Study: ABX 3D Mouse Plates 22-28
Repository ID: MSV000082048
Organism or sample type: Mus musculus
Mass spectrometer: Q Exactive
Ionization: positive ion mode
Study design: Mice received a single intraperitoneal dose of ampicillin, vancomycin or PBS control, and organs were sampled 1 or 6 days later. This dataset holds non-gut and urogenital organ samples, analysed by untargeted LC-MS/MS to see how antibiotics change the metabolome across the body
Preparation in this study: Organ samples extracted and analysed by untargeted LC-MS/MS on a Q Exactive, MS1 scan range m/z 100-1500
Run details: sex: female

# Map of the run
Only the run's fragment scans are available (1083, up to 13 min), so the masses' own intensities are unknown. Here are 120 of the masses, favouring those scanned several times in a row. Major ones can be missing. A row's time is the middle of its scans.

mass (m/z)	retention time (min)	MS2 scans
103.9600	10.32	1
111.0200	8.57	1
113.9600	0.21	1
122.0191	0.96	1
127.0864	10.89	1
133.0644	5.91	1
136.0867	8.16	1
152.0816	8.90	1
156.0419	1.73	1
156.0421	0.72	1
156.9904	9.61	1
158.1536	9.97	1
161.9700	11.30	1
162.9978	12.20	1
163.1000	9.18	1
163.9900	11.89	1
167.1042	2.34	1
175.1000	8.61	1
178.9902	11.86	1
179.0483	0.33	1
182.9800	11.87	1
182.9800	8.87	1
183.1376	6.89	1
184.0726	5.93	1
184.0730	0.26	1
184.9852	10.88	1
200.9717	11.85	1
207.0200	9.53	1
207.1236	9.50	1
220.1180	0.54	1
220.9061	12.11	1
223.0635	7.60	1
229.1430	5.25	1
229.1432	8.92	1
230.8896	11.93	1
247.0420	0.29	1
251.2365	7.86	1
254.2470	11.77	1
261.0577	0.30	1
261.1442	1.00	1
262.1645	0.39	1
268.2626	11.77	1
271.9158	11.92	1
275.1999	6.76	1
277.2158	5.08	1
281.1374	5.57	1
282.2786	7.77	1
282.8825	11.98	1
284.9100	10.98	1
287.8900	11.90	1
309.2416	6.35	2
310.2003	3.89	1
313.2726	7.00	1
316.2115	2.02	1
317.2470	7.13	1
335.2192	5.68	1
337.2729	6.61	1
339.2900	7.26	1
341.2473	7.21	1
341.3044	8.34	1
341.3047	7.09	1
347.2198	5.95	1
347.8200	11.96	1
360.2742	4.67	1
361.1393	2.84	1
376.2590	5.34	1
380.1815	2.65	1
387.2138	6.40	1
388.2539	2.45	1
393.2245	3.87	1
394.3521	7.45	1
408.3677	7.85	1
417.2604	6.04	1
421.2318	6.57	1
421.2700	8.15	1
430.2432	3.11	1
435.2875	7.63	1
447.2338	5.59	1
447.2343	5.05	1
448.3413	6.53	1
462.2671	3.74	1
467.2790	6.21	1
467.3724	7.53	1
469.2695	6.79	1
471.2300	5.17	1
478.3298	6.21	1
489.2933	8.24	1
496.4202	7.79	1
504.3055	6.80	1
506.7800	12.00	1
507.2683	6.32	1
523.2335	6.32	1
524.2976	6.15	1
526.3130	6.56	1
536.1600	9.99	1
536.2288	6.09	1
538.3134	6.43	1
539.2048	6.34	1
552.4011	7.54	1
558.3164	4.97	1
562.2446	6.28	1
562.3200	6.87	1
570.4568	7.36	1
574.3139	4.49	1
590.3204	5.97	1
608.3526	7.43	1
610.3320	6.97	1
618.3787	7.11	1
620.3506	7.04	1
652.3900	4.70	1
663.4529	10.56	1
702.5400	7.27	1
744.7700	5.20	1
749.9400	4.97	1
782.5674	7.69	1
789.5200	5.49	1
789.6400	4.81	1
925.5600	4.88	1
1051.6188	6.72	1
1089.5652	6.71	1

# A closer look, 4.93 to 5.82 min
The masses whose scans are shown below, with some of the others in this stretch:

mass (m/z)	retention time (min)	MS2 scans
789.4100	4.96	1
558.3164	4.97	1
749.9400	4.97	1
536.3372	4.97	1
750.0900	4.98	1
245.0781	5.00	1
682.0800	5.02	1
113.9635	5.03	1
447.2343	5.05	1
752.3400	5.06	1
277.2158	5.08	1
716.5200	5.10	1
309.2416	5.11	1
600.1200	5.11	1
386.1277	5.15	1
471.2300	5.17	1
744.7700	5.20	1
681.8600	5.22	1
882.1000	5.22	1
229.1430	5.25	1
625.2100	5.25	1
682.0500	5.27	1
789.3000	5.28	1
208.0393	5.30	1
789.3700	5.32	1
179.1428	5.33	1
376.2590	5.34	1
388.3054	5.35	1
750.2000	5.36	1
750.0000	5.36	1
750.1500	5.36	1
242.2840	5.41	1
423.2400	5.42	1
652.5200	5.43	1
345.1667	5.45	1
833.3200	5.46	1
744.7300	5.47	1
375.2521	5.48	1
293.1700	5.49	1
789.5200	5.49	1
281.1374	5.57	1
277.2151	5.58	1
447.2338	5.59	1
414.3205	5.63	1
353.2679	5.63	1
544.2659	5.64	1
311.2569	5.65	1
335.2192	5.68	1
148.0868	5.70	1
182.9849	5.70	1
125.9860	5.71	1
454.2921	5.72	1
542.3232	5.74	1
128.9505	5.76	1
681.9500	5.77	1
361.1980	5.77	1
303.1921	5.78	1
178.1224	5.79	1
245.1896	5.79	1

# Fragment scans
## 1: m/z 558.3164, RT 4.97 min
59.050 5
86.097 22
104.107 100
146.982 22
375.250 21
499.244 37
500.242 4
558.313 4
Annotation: Peaks explained: 499.244 C23H41NaO8P+, 104.107 C5H14NO+, 86.097 C5H12N+. Ion C26H50NNaO8P+, likely [M+Na]+ of C26H50NO8P; structure open. Class: Glycerophospholipids.

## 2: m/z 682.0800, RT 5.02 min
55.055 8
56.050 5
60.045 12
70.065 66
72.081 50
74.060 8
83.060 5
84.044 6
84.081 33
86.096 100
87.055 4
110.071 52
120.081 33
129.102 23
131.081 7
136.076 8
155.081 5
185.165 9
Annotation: Low-mass fragments fit 120.081 C8H10N+, 110.071 C5H8N3+, 86.096 C5H12N+, 72.081 C4H10N+, 70.065 C4H8N+. Often a marker: 120.081 (phenylalanine immonium), 110.071 (histidine immonium), 86.096 (leucine or isoleucine immonium); isomers are possible.

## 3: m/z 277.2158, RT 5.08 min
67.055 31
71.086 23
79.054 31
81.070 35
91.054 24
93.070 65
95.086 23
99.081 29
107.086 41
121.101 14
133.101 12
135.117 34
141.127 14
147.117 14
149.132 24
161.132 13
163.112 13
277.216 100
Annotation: Fragment formulas: 107.086 C8H11+, 93.070 C7H9+, 81.070 C6H9+. The ion is C18H29O2+.

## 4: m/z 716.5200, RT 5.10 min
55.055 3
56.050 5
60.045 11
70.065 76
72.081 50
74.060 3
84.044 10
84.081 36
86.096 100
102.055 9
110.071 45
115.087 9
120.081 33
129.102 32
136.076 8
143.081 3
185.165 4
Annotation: Low-mass fragments fit 110.071 C5H8N3+, 86.096 C5H12N+, 84.081 C5H10N+, 72.081 C4H10N+, 70.065 C4H8N+. Often a marker: 110.071 (histidine immonium), 86.096 (leucine or isoleucine immonium), 84.081 (lysine or pipecolate immonium); isomers are possible. Formula candidates: C41H70N3O7+, score 0.24.

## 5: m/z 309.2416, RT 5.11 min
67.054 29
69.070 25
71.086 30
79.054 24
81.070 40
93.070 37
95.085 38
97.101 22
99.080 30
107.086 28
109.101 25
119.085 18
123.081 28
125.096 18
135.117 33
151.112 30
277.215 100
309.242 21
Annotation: Assigned product ions: 277.215 C18H29O2+, 81.070 C6H9+. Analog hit: FA 18:3;O | [M+H]+ | delta +14.0157 | +CH2. 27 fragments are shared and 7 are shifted. That gives C19H32O3 ([M+H]+). Likely change: one more CH2 (methylated form or homolog). The formula is firmer than the structure.

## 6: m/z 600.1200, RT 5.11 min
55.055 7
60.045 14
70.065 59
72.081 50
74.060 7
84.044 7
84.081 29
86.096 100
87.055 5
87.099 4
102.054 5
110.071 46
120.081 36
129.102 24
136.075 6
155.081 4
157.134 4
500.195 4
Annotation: Low-mass fragments fit 120.081 C8H10N+, 110.071 C5H8N3+, 86.096 C5H12N+, 72.081 C4H10N+, 70.065 C4H8N+. Often a marker: 120.081 (phenylalanine immonium), 110.071 (histidine immonium), 70.065 (proline immonium); isomers are possible.

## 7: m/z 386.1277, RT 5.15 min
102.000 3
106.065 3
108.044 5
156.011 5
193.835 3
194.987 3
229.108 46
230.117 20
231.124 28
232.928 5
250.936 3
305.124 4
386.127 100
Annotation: Fragment formulas: 231.124 C12H15N4O+, 230.117 C14H16NO2+, 229.108 C12H13N4O+. Ion C18H20N5O3S+, likely [M+H]+ of C18H19N5O3S; structure open. Class: Benzene and substituted derivatives.
Candidates for C18H19N5O3S [M+H]+, with the chance of each: Nc1ccc(S(=O)(=O)Nc2nc3ccccc3nc2N2CCOCC2)cc1 11%; not listed 89%

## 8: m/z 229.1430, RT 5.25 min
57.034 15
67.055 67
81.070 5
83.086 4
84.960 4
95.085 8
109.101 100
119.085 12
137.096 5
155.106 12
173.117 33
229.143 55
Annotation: Peaks explained: 173.117 C9H17O3+, 109.101 C8H13+, 67.055 C5H7+. Ion C12H21O4+, likely [M+H]+ of C12H20O4; structure open.

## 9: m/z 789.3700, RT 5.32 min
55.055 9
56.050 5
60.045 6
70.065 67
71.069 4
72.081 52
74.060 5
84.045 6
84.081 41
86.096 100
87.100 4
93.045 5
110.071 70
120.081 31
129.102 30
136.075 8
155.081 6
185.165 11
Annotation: Low-mass fragments fit 110.071 C5H8N3+, 86.096 C5H12N+, 84.081 C5H10N+, 72.081 C4H10N+, 70.065 C4H8N+. Often a marker: 110.071 (histidine immonium), 86.096 (leucine or isoleucine immonium), 84.081 (lysine or pipecolate immonium); isomers are possible.

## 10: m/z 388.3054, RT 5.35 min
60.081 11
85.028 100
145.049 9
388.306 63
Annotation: Assigned product ions: 145.049 C6H9O4+, 85.028 C4H5O2+, 60.081 C3H10N+. [M+H]+ of CAR 14:0;O, C21H41NO5 (rule-based lipid annotation).

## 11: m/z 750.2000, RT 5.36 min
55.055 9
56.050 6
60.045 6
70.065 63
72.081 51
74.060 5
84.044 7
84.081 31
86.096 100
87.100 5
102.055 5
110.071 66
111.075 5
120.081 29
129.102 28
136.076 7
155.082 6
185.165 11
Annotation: Low-mass fragments fit 110.071 C5H8N3+, 86.096 C5H12N+, 84.081 C5H10N+, 72.081 C4H10N+, 70.065 C4H8N+. Often a marker: 110.071 (histidine immonium), 86.096 (leucine or isoleucine immonium), 84.081 (lysine or pipecolate immonium); isomers are possible. Formula candidates: C20H40N5O25+, score 0.10.

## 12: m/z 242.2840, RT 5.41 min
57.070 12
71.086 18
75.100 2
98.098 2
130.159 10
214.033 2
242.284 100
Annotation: Peaks explained: 130.159 C8H20N+, 71.086 C5H11+, 57.070 C4H9+. The ion is C16H36N+. Class: Organonitrogen compounds.

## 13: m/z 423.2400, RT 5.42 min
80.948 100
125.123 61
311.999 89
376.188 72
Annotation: Best ion formula, uncertain: C20H39O7S+.

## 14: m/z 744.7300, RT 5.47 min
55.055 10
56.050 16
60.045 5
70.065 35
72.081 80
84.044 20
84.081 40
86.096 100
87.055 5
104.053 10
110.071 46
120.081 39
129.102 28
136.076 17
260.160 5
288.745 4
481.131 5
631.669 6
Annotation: Low-mass fragments fit 120.081 C8H10N+, 110.071 C5H8N3+, 86.096 C5H12N+, 84.081 C5H10N+, 72.081 C4H10N+. Often a marker: 120.081 (phenylalanine immonium), 110.071 (histidine immonium), 86.096 (leucine or isoleucine immonium); isomers are possible.

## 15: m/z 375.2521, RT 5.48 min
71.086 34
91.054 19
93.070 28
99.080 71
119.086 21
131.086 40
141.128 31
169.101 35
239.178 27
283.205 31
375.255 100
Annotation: Fragments: 169.101 C13H13+, 131.086 C10H11+, 99.080 C6H11O+. Best ion formula, uncertain: C23H35O4+.
Candidates for C23H34O4 [M+H]+, with the chance of each: CC(C)(C)C=CC(OCc1ccccc1)C(O)C1COC2(CCCCC2)O1 11%; C=C(OCC)C1CC(=O)C=C2CCC3C(CCC4(C)C(O)CCC34O)C21C 8%; CCC(=O)OCC12CCC(=O)C=C1CC(C)C1C2CCC2(C)C(O)CCC12 4%; CCCCCC(=O)CC1C(O)CC(O)C1C=CC(O)CCc1ccccc1 4%; not listed 73%

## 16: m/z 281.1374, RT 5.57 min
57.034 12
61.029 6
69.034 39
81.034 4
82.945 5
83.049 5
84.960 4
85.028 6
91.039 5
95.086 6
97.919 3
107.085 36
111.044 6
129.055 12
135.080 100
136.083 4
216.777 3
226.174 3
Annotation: Assigned ions: 135.080 C9H11O+, 129.055 C6H9O3+, 107.085 C8H11+, 85.028 C4H5O2+, 69.034 C4H5O+, 57.034 C3H5O+. The ion is C15H21O5+.
Candidates for C15H22O6 [M+H-H2O]+, with the chance of each: Cc1ccc(C2OC(CO)C(O)C(C(O)CO)O2)cc1C 27%; Cc1ccc(C2OCC(O)C(C(O)C(O)CO)O2)cc1C 9%; Cc1ccc(C2OCC(O)C(C(O)C(O)CO)O2)c(C)c1 7%; not listed 57%

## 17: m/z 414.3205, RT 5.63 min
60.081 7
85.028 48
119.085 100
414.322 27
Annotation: [M+H]+ of CAR 16:1;O, C23H43NO5 (rule-based lipid annotation). Only the carbons, unsaturation and extra oxygens of the chain are known.

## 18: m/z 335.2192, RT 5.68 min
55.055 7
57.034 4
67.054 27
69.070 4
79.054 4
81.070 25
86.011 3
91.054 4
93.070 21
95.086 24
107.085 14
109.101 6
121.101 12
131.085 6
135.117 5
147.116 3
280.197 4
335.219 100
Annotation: Fragments: 95.086 C7H11+, 93.070 C7H9+, 81.070 C6H9+, 67.054 C5H7+. Ion C18H32NaO4+, likely [M+Na]+ of C18H32O4; structure open.

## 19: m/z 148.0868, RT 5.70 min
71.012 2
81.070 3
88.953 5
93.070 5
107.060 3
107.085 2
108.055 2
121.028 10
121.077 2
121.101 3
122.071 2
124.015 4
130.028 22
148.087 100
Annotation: Peaks explained: 122.071 C6H8N3+, 107.060 C6H7N2+, 93.070 C7H9+, 81.070 C6H9+. Best ion formula, uncertain: C8H10N3+.

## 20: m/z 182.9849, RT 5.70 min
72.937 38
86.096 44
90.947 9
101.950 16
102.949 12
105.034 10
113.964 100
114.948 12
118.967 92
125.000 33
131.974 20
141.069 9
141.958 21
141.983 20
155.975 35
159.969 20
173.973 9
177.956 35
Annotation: Reads as inorganic or metal-containing ion.

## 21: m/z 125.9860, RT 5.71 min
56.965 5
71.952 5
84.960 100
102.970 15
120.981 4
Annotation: Reads as calcium adduct ion (CaC3H4NO2+).

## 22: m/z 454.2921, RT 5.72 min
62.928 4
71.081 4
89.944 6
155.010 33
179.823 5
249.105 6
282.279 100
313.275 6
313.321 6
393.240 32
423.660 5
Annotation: Peaks explained: 393.240 C19H38O6P+, 282.279 C18H36NO+, 155.010 C3H8O5P+. Likely the lipid LPE 16:0 (C21H44NO7P, [M+H]+).

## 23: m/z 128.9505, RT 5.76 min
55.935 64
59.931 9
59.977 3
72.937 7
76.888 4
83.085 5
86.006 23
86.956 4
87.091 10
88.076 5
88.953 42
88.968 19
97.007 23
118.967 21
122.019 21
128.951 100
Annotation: Reads as inorganic or metal-containing ion.

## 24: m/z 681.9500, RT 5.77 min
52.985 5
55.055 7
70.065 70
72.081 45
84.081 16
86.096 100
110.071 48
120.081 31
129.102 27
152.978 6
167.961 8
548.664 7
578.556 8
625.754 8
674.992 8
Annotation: Low-mass fragments fit 120.081 C8H10N+, 110.071 C5H8N3+, 86.096 C5H12N+, 72.081 C4H10N+, 70.065 C4H8N+. Often a marker: 120.081 (phenylalanine immonium), 110.071 (histidine immonium), 86.096 (leucine or isoleucine immonium); isomers are possible.

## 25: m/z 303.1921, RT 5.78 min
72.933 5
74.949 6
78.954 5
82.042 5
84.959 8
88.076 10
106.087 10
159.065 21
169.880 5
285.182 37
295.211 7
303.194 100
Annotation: Mass differences fit H2O to 285.182. Best ion formula, uncertain: C17H28NaO3+. A better scan would help confirm this.

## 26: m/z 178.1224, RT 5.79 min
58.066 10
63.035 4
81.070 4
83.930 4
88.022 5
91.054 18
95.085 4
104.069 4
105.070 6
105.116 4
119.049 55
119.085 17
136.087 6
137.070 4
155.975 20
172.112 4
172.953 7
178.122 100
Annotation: Mass differences fit C3H9N to 119.049. Fragment formulas: 119.085 C9H11+, 119.049 C8H7O+, 91.054 C7H7+. Ion C11H16NO+, likely [M]+ of C11H16NO; structure open.
Candidates for C11H16NO [M]+, with the chance of each: (2-formylphenyl)methyl-trimethylazanium, C[N+](C)(C)Cc1ccccc1C=O 17%; trimethyl(phenacyl)azanium, C[N+](C)(C)CC(=O)c1ccccc1 14%; (3-formylphenyl)methyl-trimethylazanium, C[N+](C)(C)Cc1cccc(C=O)c1 12%; (4-formylphenyl)methyl-trimethylazanium, C[N+](C)(C)Cc1ccc(C=O)cc1 10%; not listed 47%

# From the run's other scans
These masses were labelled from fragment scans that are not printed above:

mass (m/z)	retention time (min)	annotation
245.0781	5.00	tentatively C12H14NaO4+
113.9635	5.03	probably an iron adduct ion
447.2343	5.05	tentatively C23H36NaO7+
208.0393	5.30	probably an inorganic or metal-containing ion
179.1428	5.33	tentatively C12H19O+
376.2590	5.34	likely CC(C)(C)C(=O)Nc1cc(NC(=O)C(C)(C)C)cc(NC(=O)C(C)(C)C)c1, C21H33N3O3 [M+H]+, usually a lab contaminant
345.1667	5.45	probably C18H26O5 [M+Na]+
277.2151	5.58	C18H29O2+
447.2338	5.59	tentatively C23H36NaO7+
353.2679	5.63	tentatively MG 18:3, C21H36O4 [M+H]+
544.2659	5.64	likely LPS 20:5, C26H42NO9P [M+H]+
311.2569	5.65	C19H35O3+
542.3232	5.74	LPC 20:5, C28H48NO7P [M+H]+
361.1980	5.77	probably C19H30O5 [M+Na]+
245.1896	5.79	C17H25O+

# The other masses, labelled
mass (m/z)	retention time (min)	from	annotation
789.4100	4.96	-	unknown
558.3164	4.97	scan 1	probably C26H50NO8P [M+Na]+
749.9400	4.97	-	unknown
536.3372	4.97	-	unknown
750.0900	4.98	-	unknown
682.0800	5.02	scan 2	unknown
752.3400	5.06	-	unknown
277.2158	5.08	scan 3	C18H29O2+
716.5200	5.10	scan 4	unknown
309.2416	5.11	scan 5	probably C19H32O3 [M+H]+
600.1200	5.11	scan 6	unknown
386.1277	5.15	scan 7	probably C18H19N5O3S [M+H]+
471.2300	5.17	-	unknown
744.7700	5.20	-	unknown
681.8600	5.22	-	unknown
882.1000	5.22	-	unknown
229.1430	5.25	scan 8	probably C12H20O4 [M+H]+
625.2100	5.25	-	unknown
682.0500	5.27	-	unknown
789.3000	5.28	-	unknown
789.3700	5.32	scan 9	unknown
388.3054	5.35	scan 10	CAR 14:0;O, C21H41NO5 [M+H]+
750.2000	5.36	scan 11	unknown
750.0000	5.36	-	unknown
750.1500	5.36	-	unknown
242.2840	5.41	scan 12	C16H36N+
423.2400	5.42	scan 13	tentatively C20H39O7S+
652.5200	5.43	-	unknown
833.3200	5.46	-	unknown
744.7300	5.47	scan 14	unknown
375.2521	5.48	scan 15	tentatively C23H35O4+
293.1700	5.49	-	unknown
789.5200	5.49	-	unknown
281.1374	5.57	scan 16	C15H21O5+
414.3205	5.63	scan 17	CAR 16:1;O, C23H43NO5 [M+H]+
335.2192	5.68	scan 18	probably C18H32O4 [M+Na]+
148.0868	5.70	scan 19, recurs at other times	tentatively C8H10N3+ (perhaps background, or a peak's tail)
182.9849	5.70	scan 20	probably an inorganic or metal-containing ion
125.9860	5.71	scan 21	probably a calcium adduct ion
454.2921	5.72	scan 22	likely LPE 16:0, C21H44NO7P [M+H]+
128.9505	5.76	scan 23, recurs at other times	probably an inorganic or metal-containing ion (perhaps background, or a peak's tail)
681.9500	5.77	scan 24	unknown
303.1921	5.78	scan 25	tentatively C17H28NaO3+
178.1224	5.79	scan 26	probably C11H16NO [M]+